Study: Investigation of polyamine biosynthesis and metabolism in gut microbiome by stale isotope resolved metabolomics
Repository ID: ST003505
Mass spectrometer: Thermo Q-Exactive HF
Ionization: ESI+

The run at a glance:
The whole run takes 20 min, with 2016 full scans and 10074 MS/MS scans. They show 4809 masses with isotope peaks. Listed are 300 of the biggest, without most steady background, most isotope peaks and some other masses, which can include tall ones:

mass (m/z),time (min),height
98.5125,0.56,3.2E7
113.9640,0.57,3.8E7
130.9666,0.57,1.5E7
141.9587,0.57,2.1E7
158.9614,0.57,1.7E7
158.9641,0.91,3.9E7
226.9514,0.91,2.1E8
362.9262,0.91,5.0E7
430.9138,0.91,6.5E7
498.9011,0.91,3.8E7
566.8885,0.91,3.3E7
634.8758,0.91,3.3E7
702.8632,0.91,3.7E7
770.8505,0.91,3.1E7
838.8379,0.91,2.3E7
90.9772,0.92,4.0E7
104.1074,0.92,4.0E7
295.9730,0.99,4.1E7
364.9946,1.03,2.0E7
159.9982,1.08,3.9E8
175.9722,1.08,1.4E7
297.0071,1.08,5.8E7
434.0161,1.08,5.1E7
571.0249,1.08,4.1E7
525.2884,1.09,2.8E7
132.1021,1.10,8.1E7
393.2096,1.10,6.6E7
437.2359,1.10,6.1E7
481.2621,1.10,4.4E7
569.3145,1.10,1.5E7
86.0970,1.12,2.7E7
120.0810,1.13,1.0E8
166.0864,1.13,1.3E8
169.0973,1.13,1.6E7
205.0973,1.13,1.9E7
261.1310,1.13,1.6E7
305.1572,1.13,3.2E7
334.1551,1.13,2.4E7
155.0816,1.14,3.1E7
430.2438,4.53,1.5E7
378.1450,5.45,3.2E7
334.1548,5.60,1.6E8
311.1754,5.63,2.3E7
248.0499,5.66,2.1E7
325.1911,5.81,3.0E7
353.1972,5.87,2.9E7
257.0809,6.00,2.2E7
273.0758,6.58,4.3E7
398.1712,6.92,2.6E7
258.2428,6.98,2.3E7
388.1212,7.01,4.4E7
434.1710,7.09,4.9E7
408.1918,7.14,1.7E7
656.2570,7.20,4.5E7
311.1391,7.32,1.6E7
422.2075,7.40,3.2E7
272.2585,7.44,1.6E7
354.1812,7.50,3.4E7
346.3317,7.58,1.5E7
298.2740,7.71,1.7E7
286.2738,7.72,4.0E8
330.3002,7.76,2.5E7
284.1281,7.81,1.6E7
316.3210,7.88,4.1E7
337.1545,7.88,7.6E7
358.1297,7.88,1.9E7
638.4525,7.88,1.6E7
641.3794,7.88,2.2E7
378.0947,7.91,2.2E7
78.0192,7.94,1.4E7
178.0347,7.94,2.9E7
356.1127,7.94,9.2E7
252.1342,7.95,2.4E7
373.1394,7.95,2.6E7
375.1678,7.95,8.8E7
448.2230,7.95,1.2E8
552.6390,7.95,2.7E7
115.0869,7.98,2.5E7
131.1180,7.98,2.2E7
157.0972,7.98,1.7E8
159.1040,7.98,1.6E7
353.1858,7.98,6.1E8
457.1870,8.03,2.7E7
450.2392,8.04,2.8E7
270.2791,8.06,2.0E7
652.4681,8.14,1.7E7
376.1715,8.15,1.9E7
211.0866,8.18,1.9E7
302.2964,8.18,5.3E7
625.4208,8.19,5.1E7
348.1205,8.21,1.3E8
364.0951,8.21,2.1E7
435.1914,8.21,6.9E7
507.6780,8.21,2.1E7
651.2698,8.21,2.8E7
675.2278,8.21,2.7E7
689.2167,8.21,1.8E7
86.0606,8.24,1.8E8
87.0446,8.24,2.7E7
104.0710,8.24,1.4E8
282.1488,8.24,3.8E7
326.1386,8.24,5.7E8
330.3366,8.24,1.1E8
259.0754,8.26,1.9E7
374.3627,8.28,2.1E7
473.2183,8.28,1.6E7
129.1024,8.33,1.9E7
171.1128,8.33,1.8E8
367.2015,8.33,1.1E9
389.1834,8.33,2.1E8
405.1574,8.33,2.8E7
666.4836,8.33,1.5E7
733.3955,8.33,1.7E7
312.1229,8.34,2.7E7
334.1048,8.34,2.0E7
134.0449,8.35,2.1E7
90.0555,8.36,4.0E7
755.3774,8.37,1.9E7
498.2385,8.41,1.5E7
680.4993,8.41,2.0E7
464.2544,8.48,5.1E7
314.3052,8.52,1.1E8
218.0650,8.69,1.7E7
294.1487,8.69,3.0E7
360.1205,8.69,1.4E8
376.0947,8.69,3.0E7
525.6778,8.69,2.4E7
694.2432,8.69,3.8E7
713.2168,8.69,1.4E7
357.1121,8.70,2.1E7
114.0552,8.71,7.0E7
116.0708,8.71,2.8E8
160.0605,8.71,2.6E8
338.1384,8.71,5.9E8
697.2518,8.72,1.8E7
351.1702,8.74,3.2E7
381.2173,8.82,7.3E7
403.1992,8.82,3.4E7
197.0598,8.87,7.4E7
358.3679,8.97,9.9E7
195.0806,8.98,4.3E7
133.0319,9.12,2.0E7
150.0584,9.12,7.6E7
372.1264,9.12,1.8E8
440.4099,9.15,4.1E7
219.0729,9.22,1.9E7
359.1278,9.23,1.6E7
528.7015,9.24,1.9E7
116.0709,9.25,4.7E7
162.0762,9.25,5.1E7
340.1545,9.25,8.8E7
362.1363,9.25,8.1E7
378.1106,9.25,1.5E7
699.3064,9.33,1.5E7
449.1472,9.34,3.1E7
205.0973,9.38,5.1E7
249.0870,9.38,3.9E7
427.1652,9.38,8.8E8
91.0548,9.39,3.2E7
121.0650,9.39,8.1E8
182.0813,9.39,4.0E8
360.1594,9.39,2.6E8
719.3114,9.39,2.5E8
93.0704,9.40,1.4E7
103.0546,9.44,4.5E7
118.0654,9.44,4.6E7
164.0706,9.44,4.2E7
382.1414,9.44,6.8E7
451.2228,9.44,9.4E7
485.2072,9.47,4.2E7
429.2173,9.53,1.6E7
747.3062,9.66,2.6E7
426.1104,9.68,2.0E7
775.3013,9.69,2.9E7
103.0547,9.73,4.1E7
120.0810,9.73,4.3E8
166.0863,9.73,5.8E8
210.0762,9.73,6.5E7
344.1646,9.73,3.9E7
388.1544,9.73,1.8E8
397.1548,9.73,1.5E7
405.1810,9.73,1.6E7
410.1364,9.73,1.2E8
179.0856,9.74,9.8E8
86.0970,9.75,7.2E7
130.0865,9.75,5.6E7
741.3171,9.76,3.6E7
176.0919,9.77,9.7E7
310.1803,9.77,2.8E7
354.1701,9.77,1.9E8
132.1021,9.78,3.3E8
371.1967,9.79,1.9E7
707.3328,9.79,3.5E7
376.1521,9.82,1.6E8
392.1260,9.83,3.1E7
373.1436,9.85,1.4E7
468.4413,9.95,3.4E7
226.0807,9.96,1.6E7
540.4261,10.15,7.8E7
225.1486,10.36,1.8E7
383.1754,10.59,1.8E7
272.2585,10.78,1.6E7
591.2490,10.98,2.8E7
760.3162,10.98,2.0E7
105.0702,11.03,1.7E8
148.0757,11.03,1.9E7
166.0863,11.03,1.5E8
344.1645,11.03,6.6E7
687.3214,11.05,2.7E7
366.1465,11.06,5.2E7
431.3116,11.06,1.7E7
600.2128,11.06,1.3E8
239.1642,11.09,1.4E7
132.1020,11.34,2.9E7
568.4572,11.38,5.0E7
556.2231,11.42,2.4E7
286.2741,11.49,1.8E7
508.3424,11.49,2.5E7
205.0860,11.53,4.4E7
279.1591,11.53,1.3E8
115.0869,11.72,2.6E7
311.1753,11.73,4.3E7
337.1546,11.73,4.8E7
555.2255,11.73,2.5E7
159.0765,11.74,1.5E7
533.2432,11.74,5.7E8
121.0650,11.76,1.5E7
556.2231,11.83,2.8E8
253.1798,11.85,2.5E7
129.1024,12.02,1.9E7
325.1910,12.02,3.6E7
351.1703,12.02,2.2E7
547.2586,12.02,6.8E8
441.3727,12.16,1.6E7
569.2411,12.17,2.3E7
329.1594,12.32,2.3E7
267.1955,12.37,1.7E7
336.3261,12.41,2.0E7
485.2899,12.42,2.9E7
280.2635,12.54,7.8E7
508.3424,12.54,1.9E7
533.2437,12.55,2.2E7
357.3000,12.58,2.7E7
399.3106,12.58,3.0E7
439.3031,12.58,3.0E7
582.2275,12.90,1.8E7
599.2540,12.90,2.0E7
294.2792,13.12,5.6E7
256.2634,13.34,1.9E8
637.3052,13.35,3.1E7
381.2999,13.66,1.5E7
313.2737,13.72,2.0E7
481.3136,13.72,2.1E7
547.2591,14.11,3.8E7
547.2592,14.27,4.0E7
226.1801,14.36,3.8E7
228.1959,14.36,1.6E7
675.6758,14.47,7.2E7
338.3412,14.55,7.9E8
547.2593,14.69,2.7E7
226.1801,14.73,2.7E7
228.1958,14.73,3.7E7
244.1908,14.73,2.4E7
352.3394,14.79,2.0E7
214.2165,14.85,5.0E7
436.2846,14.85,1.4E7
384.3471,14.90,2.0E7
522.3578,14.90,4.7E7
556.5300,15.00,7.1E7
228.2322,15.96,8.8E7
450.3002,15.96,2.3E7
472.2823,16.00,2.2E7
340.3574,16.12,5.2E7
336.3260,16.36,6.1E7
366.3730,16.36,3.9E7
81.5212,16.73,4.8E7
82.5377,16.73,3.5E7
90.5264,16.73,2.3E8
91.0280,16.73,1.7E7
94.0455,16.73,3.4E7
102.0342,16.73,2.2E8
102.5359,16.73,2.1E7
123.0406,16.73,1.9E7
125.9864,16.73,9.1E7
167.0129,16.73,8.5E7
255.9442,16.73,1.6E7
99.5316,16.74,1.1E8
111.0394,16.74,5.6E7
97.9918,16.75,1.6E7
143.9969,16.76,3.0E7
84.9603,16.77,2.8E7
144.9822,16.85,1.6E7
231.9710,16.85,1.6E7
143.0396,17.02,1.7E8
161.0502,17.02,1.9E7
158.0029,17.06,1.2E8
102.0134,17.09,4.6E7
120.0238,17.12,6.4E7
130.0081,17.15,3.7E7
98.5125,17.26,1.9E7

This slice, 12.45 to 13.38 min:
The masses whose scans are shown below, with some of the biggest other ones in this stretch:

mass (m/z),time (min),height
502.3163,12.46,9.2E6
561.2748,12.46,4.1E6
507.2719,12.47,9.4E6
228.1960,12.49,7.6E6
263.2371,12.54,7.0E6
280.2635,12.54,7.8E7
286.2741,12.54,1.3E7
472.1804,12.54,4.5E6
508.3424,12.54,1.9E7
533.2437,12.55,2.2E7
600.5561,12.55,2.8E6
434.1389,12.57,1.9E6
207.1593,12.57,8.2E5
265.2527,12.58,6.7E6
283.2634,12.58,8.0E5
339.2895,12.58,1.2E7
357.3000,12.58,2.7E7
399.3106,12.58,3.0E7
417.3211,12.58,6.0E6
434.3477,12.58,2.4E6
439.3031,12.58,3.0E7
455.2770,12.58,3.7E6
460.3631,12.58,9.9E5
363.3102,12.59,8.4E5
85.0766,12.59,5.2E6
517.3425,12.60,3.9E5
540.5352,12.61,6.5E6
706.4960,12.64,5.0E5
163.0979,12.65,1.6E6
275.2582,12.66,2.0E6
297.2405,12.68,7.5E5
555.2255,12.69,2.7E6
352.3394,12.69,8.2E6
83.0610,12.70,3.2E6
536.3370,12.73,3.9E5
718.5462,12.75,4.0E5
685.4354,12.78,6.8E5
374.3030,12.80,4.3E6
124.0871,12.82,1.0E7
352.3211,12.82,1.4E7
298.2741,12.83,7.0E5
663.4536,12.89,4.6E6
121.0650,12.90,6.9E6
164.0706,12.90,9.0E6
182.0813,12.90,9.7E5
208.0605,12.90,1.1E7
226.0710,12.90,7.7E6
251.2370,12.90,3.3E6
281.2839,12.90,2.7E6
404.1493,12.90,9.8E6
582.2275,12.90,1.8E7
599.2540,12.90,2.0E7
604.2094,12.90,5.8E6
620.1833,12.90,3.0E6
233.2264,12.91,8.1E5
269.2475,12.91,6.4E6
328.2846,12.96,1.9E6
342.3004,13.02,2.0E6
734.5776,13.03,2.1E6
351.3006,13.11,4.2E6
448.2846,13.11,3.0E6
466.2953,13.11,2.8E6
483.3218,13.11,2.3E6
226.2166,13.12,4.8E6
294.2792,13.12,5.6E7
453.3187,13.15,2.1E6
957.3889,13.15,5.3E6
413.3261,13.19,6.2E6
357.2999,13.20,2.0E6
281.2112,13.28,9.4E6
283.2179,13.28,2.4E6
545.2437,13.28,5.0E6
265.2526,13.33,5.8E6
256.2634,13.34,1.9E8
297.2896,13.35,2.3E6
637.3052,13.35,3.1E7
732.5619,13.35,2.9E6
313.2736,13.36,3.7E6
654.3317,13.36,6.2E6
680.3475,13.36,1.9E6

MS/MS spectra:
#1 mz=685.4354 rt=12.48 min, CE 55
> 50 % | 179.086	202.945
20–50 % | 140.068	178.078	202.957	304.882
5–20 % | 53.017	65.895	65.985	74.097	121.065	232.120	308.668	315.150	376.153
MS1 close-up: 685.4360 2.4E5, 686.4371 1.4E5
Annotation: The ion is C42H63NaO4P+. Another ion of the same compound would help confirm this. Much of the strong signal is not assigned to this ion.

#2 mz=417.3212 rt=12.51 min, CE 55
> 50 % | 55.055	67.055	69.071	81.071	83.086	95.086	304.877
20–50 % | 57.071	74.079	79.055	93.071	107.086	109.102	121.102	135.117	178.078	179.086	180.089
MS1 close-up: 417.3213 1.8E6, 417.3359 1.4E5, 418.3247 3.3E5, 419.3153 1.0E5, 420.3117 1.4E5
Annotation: C23H45O6+; most likely C23H44O6 as [M+H]+. No structure assigned.
Assigned peaks: 135.117 C10H15+; 121.102 C9H13+; 109.102 C8H13+; 107.086 C8H11+; 95.086 C7H11+; 93.071 C7H9+; 83.086 C6H11+; 81.071 C6H9+; 79.055 C6H7+; 69.071 C5H9+; 67.055 C5H7+; 57.071 C4H9+; 55.055 C4H7+

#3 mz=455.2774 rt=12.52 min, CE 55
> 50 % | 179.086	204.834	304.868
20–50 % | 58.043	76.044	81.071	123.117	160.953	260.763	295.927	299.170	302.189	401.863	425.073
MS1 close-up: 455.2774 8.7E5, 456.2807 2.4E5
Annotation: Comes out with scan 2, and the two masses fit one molecule, C23H44O6, as [M+H]+ there and [M+K]+ here. The ion is then C23H44KO6+.

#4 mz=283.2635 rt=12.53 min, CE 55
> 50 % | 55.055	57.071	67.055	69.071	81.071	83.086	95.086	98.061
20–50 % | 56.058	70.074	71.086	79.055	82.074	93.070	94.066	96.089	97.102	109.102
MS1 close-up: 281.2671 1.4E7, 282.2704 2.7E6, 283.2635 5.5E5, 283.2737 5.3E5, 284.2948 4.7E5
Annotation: By mass alone: 109.102 C8H13+, 97.102 C7H13+, 95.086 C7H11+, 83.086 C6H11+, 81.071 C6H9+, 79.055 C6H7+, 71.086 C5H11+, 69.071 C5H9+, 67.055 C5H7+. No formula scored well. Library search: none.

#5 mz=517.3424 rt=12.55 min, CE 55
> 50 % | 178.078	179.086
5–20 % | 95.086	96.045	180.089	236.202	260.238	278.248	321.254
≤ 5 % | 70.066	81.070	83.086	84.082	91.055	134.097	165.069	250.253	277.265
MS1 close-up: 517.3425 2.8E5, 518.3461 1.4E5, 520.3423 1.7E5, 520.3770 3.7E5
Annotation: Tentative composition C33H45N2O3+.
Assigned peaks: 321.254 C19H33N2O2+; 278.248 C18H32NO+; 277.265 C18H33N2+; 260.238 C18H30N+; 236.202 C15H26NO+; 179.086 C14H11+; 178.078 C14H10+•; 96.045 C5H6NO+; 95.086 C7H11+; 84.082 C5H10N+; 81.070 C6H9+

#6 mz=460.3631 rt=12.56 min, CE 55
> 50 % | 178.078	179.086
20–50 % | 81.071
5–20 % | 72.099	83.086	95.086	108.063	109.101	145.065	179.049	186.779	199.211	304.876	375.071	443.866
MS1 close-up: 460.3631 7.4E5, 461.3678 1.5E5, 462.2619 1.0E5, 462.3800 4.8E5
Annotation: By mass alone: 109.101 C8H13+, 95.086 C7H11+, 83.086 C6H11+, 81.071 C6H9+. No formula scored well. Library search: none.

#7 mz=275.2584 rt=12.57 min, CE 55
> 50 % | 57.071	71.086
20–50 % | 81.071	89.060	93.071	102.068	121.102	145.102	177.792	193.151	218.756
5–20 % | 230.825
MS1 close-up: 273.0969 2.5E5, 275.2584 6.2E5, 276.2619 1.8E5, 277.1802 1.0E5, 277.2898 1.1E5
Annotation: Tentatively 2-(2-dodecoxyethoxy)ethanol, CCCCCCCCCCCCOCCOCCO or a related isomer (C16H34O3, [M+H]+).
Assigned peaks: 121.102 C9H13+; 93.071 C7H9+; 81.071 C6H9+; 71.086 C5H11+; 57.071 C4H9+

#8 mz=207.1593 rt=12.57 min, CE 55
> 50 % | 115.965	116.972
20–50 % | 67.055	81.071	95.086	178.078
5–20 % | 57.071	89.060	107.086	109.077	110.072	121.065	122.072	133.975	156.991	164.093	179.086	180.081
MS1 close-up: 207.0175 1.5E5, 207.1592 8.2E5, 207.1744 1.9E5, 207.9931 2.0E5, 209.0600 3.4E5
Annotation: Tentative composition C10H23O4+. The call may need more than this one scan. Much of the strong signal is not assigned to this ion.

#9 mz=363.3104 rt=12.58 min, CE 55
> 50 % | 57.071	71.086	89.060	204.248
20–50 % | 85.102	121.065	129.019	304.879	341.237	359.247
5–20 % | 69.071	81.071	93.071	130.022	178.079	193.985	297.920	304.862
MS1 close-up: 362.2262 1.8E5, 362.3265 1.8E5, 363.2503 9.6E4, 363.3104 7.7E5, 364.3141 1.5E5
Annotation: [M+H]+ of C20H42O5; probably 3,6,9,12-Tetraoxatetracosan-1-ol, CCCCCCCCCCCCOCCOCCOCCOCCO or a near isomer.
Candidates for C20H42O5 [M+H]+, with the chance of each: 3,6,9,12-Tetraoxatetracosan-1-ol, CCCCCCCCCCCCOCCOCCOCCOCCO, p=22%; something else, p=78%
Assigned peaks: 121.065 C8H9O+; 93.071 C7H9+; 85.102 C6H13+; 81.071 C6H9+; 71.086 C5H11+; 69.071 C5H9+; 57.071 C4H9+

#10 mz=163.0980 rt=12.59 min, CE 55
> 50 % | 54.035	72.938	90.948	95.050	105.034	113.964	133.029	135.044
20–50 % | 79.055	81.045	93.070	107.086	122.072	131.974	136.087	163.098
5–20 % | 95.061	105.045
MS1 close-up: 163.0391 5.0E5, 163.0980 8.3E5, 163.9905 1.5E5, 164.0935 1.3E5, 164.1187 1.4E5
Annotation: The ion is C8H11N4+. Much of the strong signal is not assigned to this ion.

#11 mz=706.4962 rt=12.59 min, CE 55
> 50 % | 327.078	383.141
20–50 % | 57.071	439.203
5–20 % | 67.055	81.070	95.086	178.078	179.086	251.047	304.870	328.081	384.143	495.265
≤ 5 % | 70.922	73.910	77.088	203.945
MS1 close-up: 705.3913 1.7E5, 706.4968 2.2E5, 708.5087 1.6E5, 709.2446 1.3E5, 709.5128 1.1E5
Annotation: By mass alone: 95.086 C7H11+, 81.070 C6H9+, 67.055 C5H7+. No formula scored well. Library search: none.

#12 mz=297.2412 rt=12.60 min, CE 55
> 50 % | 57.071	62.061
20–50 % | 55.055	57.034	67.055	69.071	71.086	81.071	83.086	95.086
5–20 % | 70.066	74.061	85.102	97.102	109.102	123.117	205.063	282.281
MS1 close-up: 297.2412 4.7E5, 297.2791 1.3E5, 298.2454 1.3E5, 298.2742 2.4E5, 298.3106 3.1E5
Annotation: Elutes with scan 7, and the two masses fit one molecule, C16H34O3, as [M+H]+ there and [M+Na]+ here. Without that clue: By mass alone: 123.117 C9H15+, 109.102 C8H13+, 97.102 C7H13+, 95.086 C7H11+, 85.102 C6H13+, 83.086 C6H11+, 81.071 C6H9+, 74.061 C3H8NO+, 71.086 C5H11+, 70.066 C4H8N+, 69.071 C5H9+, 67.055 C5H7+, 62.061 C2H8NO+. No formula scored well. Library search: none.

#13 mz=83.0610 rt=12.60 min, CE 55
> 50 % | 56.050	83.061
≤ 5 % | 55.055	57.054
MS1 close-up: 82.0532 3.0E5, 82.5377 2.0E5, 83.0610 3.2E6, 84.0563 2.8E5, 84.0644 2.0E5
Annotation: C4H7N2+; most likely C4H6N2 as [M+H]+. No structure assigned.
Candidates for C4H6N2 [M+H]+, with the chance of each: Fomepizole, Cc1cn[nH]c1, p=29%; 4-methylimidazole, Cc1cnc[nH]1, p=8%; 1-Methylimidazole, Cn1ccnc1, p=8%; 2-Methylimidazole, Cc1ncc[nH]1, p=4%; something else, p=51%
Assigned peaks: 83.061 precursor; 56.050 C3H6N+ (HCN lost)

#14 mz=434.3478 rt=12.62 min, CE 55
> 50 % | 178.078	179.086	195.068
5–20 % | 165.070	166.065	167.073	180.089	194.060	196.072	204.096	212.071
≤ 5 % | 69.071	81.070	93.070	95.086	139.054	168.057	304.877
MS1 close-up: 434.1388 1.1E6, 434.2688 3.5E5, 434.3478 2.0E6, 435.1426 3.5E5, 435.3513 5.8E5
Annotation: Appears at about the same time as scan 2, and the two masses fit one molecule, C23H44O6, as [M+H]+ there and [M+NH4]+ here. The ion is then C23H48NO6+.

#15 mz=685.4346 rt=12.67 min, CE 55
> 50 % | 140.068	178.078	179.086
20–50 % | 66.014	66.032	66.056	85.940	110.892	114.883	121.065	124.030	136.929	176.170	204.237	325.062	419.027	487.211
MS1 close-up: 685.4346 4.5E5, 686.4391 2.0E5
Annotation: The ion is C42H63NaO4P+. Another ion of the same compound would help confirm this.

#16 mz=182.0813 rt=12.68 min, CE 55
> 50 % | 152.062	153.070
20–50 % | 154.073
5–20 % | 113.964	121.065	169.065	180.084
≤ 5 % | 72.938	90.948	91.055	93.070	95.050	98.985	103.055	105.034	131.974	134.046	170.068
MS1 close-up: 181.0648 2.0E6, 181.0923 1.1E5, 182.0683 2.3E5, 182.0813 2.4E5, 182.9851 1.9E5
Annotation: The ion is C9H12NO3+. Much of the strong signal is not assigned to this ion.

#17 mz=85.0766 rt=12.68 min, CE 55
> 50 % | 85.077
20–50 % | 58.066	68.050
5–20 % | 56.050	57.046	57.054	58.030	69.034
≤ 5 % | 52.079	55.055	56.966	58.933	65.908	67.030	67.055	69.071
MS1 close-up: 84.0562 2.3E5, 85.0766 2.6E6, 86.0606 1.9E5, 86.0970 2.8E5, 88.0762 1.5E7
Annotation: C4H9N2+; most likely C4H8N2 as [M+H]+. No structure assigned.
Assigned peaks: 85.077 precursor; 68.050 C4H6N+ (NH3 lost); 58.066 C3H8N+ (HCN lost); 57.046 C2H5N2+ (C2H4 lost); 56.050 C3H6N+ (CH3N lost)

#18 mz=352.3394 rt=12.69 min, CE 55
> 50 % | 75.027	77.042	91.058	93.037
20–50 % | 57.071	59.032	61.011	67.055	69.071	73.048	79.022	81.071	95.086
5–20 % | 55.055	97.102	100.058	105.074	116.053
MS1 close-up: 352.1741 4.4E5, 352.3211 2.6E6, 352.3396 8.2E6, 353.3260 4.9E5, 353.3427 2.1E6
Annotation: By mass alone: 97.102 C7H13+, 95.086 C7H11+, 81.071 C6H9+, 69.071 C5H9+, 67.055 C5H7+. No formula scored well. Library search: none.

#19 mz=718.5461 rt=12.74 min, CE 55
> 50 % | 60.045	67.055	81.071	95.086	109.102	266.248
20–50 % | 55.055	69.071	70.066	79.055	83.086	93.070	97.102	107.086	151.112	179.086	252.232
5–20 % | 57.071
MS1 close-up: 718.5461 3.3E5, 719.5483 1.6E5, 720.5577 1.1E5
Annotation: By mass alone: 151.112 C10H15O+, 109.102 C8H13+, 107.086 C8H11+, 97.102 C7H13+, 95.086 C7H11+, 93.070 C7H9+, 83.086 C6H11+, 81.071 C6H9+, 79.055 C6H7+, 70.066 C4H8N+, 69.071 C5H9+, 67.055 C5H7+, 60.045 C2H6NO+. Commonly read as 70.066 (proline immonium), though other structures fit. No formula scored well. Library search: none.

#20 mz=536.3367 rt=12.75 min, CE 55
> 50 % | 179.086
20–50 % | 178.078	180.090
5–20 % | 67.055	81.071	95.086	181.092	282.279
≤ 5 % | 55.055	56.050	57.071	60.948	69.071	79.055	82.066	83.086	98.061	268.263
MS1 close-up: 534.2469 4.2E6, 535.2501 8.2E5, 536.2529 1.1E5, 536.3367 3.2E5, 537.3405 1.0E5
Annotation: Tentative composition C33H46NO5+.
Assigned peaks: 179.086 C14H11+; 178.078 C14H10+•; 95.086 C7H11+; 83.086 C6H11+; 81.071 C6H9+; 69.071 C5H9+; 67.055 C5H7+

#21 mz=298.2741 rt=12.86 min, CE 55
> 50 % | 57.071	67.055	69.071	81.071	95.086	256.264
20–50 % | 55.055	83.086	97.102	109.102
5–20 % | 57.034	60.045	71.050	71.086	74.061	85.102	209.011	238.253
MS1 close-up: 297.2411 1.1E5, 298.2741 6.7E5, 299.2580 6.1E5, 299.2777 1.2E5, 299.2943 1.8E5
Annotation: C18H36NO2+; most likely C18H35NO2 as [M+H]+. No structure assigned.
Assigned peaks: 256.264 C16H34NO+ (C2H2O lost); 238.253 C16H32N+ (C2H4O2 lost); 109.102 C8H13+; 97.102 C7H13+; 95.086 C7H11+; 85.102 C6H13+; 83.086 C6H11+; 81.071 C6H9+; 74.061 C3H8NO+; 71.086 C5H11+; 71.050 C4H7O+; 69.071 C5H9+; 67.055 C5H7+; 60.045 C2H6NO+; 57.071 C4H9+; 57.034 C3H5O+; 55.055 C4H7+

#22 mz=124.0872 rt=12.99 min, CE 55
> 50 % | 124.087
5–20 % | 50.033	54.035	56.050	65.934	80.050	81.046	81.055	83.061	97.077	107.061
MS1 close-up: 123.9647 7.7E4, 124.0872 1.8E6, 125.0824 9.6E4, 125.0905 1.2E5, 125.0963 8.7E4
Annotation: The ion is C6H10N3+.
Assigned peaks: 124.087 precursor; 107.061 C6H7N2+ (NH3 lost); 97.077 C5H9N2+ (HCN lost); 83.061 C4H7N2+ (C2H3N lost); 81.046 C4H5N2+ (C2H5N lost); 80.050 C5H6N+ (CH4N2 lost); 56.050 C3H6N+ (C3H4N2 lost); 54.035 C3H4N+ (C3H6N2 lost)

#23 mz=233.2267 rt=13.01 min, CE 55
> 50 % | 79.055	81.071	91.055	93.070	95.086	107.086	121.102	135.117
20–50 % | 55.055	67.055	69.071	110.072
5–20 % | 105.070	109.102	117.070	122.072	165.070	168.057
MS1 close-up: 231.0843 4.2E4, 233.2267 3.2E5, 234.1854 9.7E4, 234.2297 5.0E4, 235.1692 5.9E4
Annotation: The ion is C17H29+.
Assigned peaks: 135.117 C10H15+ (C7H14 lost); 121.102 C9H13+; 109.102 C8H13+; 107.086 C8H11+; 105.070 C8H9+; 95.086 C7H11+; 93.070 C7H9+; 91.055 C7H7+; 81.071 C6H9+; 79.055 C6H7+; 69.071 C5H9+; 67.055 C5H7+; 55.055 C4H7+

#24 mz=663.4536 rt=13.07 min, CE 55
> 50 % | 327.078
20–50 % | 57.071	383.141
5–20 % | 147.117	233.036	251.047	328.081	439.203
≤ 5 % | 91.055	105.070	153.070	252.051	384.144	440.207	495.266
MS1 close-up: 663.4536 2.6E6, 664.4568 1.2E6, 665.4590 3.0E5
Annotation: C42H64O4P+; most likely C42H63O4P as [M+H]+. No structure assigned.

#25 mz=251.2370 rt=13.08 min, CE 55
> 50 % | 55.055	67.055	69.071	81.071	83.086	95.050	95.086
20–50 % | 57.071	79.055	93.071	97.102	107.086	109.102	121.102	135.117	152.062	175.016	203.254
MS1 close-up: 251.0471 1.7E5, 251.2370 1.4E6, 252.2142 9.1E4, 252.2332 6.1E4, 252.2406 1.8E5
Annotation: The ion is C17H31O+.
Assigned peaks: 135.117 C10H15+; 121.102 C9H13+; 109.102 C8H13+; 107.086 C8H11+; 97.102 C7H13+; 95.086 C7H11+; 95.050 C6H7O+; 93.071 C7H9+; 83.086 C6H11+; 81.071 C6H9+; 79.055 C6H7+; 69.071 C5H9+; 67.055 C5H7+; 57.071 C4H9+; 55.055 C4H7+

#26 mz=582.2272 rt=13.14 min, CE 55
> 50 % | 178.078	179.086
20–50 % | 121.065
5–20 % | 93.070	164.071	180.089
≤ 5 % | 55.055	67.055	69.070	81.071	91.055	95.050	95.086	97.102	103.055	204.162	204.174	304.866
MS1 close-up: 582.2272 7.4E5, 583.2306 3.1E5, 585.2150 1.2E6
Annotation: Tentative composition C38H32NO5+.
Assigned peaks: 179.086 C14H11+; 178.078 C14H10+•; 164.071 C9H10NO2+; 121.065 C8H9O+; 103.055 C8H7+; 93.070 C7H9+

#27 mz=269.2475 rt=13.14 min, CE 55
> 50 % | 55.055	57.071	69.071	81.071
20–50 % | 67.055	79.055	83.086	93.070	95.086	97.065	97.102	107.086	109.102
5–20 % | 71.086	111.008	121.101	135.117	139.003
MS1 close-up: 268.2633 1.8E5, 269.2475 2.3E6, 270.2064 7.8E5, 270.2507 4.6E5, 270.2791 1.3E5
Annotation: C17H33O2+; most likely C17H32O2 as [M+H]+. No structure assigned.
Assigned peaks: 135.117 C10H15+; 121.101 C9H13+; 109.102 C8H13+; 107.086 C8H11+; 97.102 C7H13+; 97.065 C6H9O+; 95.086 C7H11+; 93.070 C7H9+; 83.086 C6H11+; 81.071 C6H9+; 79.055 C6H7+; 71.086 C5H11+; 69.071 C5H9+; 67.055 C5H7+; 57.071 C4H9+; 55.055 C4H7+

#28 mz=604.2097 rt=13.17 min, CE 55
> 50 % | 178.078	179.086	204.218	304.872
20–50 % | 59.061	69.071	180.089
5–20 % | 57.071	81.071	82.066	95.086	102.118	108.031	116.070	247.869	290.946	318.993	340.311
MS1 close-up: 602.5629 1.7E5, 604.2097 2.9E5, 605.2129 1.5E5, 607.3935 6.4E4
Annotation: Appears at about the same time as scan 26, and together they fit one molecule, C38H31NO5, as [M+H]+ there and [M+Na]+ here. So this ion is probably C38H31NNaO5+.

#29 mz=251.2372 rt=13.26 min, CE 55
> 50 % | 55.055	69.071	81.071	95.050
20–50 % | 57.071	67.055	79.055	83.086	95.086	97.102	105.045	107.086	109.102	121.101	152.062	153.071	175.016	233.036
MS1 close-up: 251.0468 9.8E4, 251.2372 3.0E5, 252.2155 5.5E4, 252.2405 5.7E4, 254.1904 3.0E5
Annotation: The ion is C17H31O+.
Assigned peaks: 121.101 C9H13+; 109.102 C8H13+; 107.086 C8H11+; 97.102 C7H13+; 95.086 C7H11+; 95.050 C6H7O+; 83.086 C6H11+; 81.071 C6H9+; 79.055 C6H7+; 69.071 C5H9+; 67.055 C5H7+; 57.071 C4H9+; 55.055 C4H7+

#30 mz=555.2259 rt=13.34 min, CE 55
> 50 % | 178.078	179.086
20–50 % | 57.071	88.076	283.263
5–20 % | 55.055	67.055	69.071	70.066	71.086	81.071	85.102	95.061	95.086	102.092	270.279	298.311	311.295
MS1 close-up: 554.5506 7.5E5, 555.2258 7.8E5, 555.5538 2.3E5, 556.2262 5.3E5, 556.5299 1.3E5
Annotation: C34H32N2NaO4+; most likely C34H32N2O4 as [M+Na]+. No structure assigned. Another ion of the same compound would help confirm this. The spectrum may be mixed.
Assigned peaks: 179.086 C14H11+; 178.078 C14H10+•; 102.092 C5H12NO+; 95.086 C7H11+; 95.061 C5H7N2+; 88.076 C4H10NO+; 85.102 C6H13+; 81.071 C6H9+; 71.086 C5H11+; 70.066 C4H8N+; 69.071 C5H9+; 67.055 C5H7+; 57.071 C4H9+; 55.055 C4H7+

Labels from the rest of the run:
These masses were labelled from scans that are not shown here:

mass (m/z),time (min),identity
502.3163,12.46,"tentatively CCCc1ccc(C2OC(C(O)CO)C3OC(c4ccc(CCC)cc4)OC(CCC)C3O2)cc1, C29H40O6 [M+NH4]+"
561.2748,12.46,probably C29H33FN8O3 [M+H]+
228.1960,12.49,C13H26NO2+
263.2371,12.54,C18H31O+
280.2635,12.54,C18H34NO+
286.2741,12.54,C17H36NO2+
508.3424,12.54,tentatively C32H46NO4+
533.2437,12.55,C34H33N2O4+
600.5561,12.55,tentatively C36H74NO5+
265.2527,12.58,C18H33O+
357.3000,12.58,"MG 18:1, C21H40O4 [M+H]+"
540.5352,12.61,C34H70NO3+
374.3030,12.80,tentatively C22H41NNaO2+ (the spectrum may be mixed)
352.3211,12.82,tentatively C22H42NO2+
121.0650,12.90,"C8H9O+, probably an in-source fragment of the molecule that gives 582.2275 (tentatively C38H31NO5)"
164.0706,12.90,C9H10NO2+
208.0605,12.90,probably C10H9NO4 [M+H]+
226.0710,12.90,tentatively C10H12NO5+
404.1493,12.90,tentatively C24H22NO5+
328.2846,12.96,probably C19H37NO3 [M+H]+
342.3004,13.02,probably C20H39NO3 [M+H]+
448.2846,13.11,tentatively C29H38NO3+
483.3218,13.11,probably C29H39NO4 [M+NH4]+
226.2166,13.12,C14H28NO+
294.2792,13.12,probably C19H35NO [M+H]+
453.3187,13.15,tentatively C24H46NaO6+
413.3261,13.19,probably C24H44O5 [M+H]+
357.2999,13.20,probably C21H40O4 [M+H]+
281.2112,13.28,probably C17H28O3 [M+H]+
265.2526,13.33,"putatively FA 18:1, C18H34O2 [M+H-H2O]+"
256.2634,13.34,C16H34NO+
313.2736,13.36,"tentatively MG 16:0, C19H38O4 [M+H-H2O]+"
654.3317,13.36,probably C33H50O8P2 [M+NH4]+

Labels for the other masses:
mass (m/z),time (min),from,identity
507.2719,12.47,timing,probably [M+Na]+ of the molecule that gives 502.3163 (C29H40O6)
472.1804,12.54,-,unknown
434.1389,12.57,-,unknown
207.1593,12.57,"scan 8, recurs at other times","tentatively C10H23O4+ (the spectrum may be mixed) (perhaps background, or a peak's tail)"
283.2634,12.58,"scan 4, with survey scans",probably an isotope peak of 280.2635
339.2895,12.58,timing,probably [M+H-H2O]+ of the molecule that gives 357.3000 (MG 18:1)
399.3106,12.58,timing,probably [M+H-H2O]+ of the molecule that gives 417.3211 (C23H44O6)
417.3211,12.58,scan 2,probably C23H44O6 [M+H]+
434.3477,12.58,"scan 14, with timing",probably [M+NH4]+ of the molecule that gives 417.3211 (C23H44O6)
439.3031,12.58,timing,probably [M+Na]+ of the molecule that gives 417.3211 (C23H44O6)
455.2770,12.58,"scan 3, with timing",probably [M+K]+ of the molecule that gives 417.3211 (C23H44O6)
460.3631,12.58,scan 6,unknown
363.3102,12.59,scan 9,"likely 3,6,9,12-Tetraoxatetracosan-1-ol or an isomer, C20H42O5 [M+H]+, usually a lab contaminant"
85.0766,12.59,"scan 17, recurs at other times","probably C4H8N2 [M+H]+ (perhaps background, or a peak's tail)"
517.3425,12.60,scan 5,tentatively C33H45N2O3+
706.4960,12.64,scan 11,unknown
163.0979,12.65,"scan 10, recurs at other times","probably C8H11N4+ (the spectrum may be mixed) (perhaps background, or a peak's tail)"
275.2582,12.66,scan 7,"tentatively 2-(2-dodecoxyethoxy)ethanol or an isomer, C16H34O3 [M+H]+, usually a lab contaminant"
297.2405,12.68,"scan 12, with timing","probably [M+Na]+ of the molecule that gives 275.2582 (tentatively 2-(2-dodecoxyethoxy)ethanol or an isomer), usually a lab contaminant"
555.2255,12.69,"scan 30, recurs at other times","probably C34H32N2O4 [M+Na]+ (the spectrum may be mixed) (perhaps background, or a peak's tail)"
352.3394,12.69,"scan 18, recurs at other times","unknown (perhaps background, or a peak's tail)"
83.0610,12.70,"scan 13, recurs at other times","probably C4H6N2 [M+H]+ (perhaps background, or a peak's tail)"
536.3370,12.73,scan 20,tentatively C33H46NO5+
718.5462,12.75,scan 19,unknown
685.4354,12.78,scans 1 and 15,probably C42H63NaO4P+ (the spectrum may be mixed)
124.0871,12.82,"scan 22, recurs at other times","C6H10N3+ (perhaps background, or a peak's tail)"
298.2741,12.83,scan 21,probably C18H35NO2 [M+H]+
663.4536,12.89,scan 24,probably C42H63O4P [M+H]+
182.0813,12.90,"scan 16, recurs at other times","probably C9H12NO3+ (the spectrum may be mixed) (perhaps background, or a peak's tail)"
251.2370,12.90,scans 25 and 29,C17H31O+
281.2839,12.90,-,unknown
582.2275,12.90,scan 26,"tentatively C38H32NO5+, which with 604.2094, 599.2540, 620.1833 and 121.0650 fits [M+H]+ of C38H31NO5"
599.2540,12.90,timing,probably [M+NH4]+ of the molecule that gives 582.2275 (tentatively C38H31NO5)
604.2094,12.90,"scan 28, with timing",probably [M+Na]+ of the molecule that gives 582.2275 (tentatively C38H31NO5)
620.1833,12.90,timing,probably [M+K]+ of the molecule that gives 582.2275 (tentatively C38H31NO5)
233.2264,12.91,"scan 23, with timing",probably [M+H-2H2O]+ of the molecule that gives 269.2475 (C17H32O2)
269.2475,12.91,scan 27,probably C17H32O2 [M+H]+
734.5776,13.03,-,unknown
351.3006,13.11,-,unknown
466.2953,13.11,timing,probably [M+H]+ of the molecule that gives 483.3218 (C29H39NO4)
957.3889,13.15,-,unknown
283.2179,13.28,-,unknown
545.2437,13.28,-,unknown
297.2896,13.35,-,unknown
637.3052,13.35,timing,probably [M+H]+ of the molecule that gives 654.3317 (C33H50O8P2)
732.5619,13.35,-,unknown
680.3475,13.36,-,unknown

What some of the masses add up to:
- At 12.46 min, 2 masses probably come from one molecule, tentatively CCCc1ccc(C2OC(C(O)CO)C3OC(c4ccc(CCC)cc4)OC(CCC)C3O2)cc1 (C29H40O6): 502.3163 [M+NH4]+ and 507.2719 [M+Na]+.
- At 12.58 min, 2 masses probably come from one molecule, MG 18:1 (C21H40O4): 357.3000 [M+H]+ and 339.2895 [M+H-H2O]+.
- At 12.58 min, 5 masses probably come from one molecule, C23H44O6: 417.3211 [M+H]+, 439.3031 [M+Na]+, 434.3477 [M+NH4]+, 455.2770 [M+K]+ and 399.3106 [M+H-H2O]+.
- At 12.66 min, 2 masses probably come from one molecule, tentatively 2-(2-dodecoxyethoxy)ethanol or an isomer (C16H34O3), usually a lab contaminant: 275.2582 [M+H]+ and 297.2405 [M+Na]+.
- At 12.90 min, 5 masses probably come from one molecule, C38H31NO5: 582.2275 [M+H]+, 604.2094 [M+Na]+, 599.2540 [M+NH4]+, 620.1833 [M+K]+ and 121.0650 fragment.
- At 12.91 min, 2 masses probably come from one molecule, C17H32O2: 269.2475 [M+H]+ and 233.2264 [M+H-2H2O]+.
- At 13.11 min, 2 masses probably come from one molecule, C29H39NO4: 483.3218 [M+NH4]+ and 466.2953 [M+H]+.
- At 13.36 min, 2 masses probably come from one molecule, C33H50O8P2: 654.3317 [M+NH4]+ and 637.3052 [M+H]+.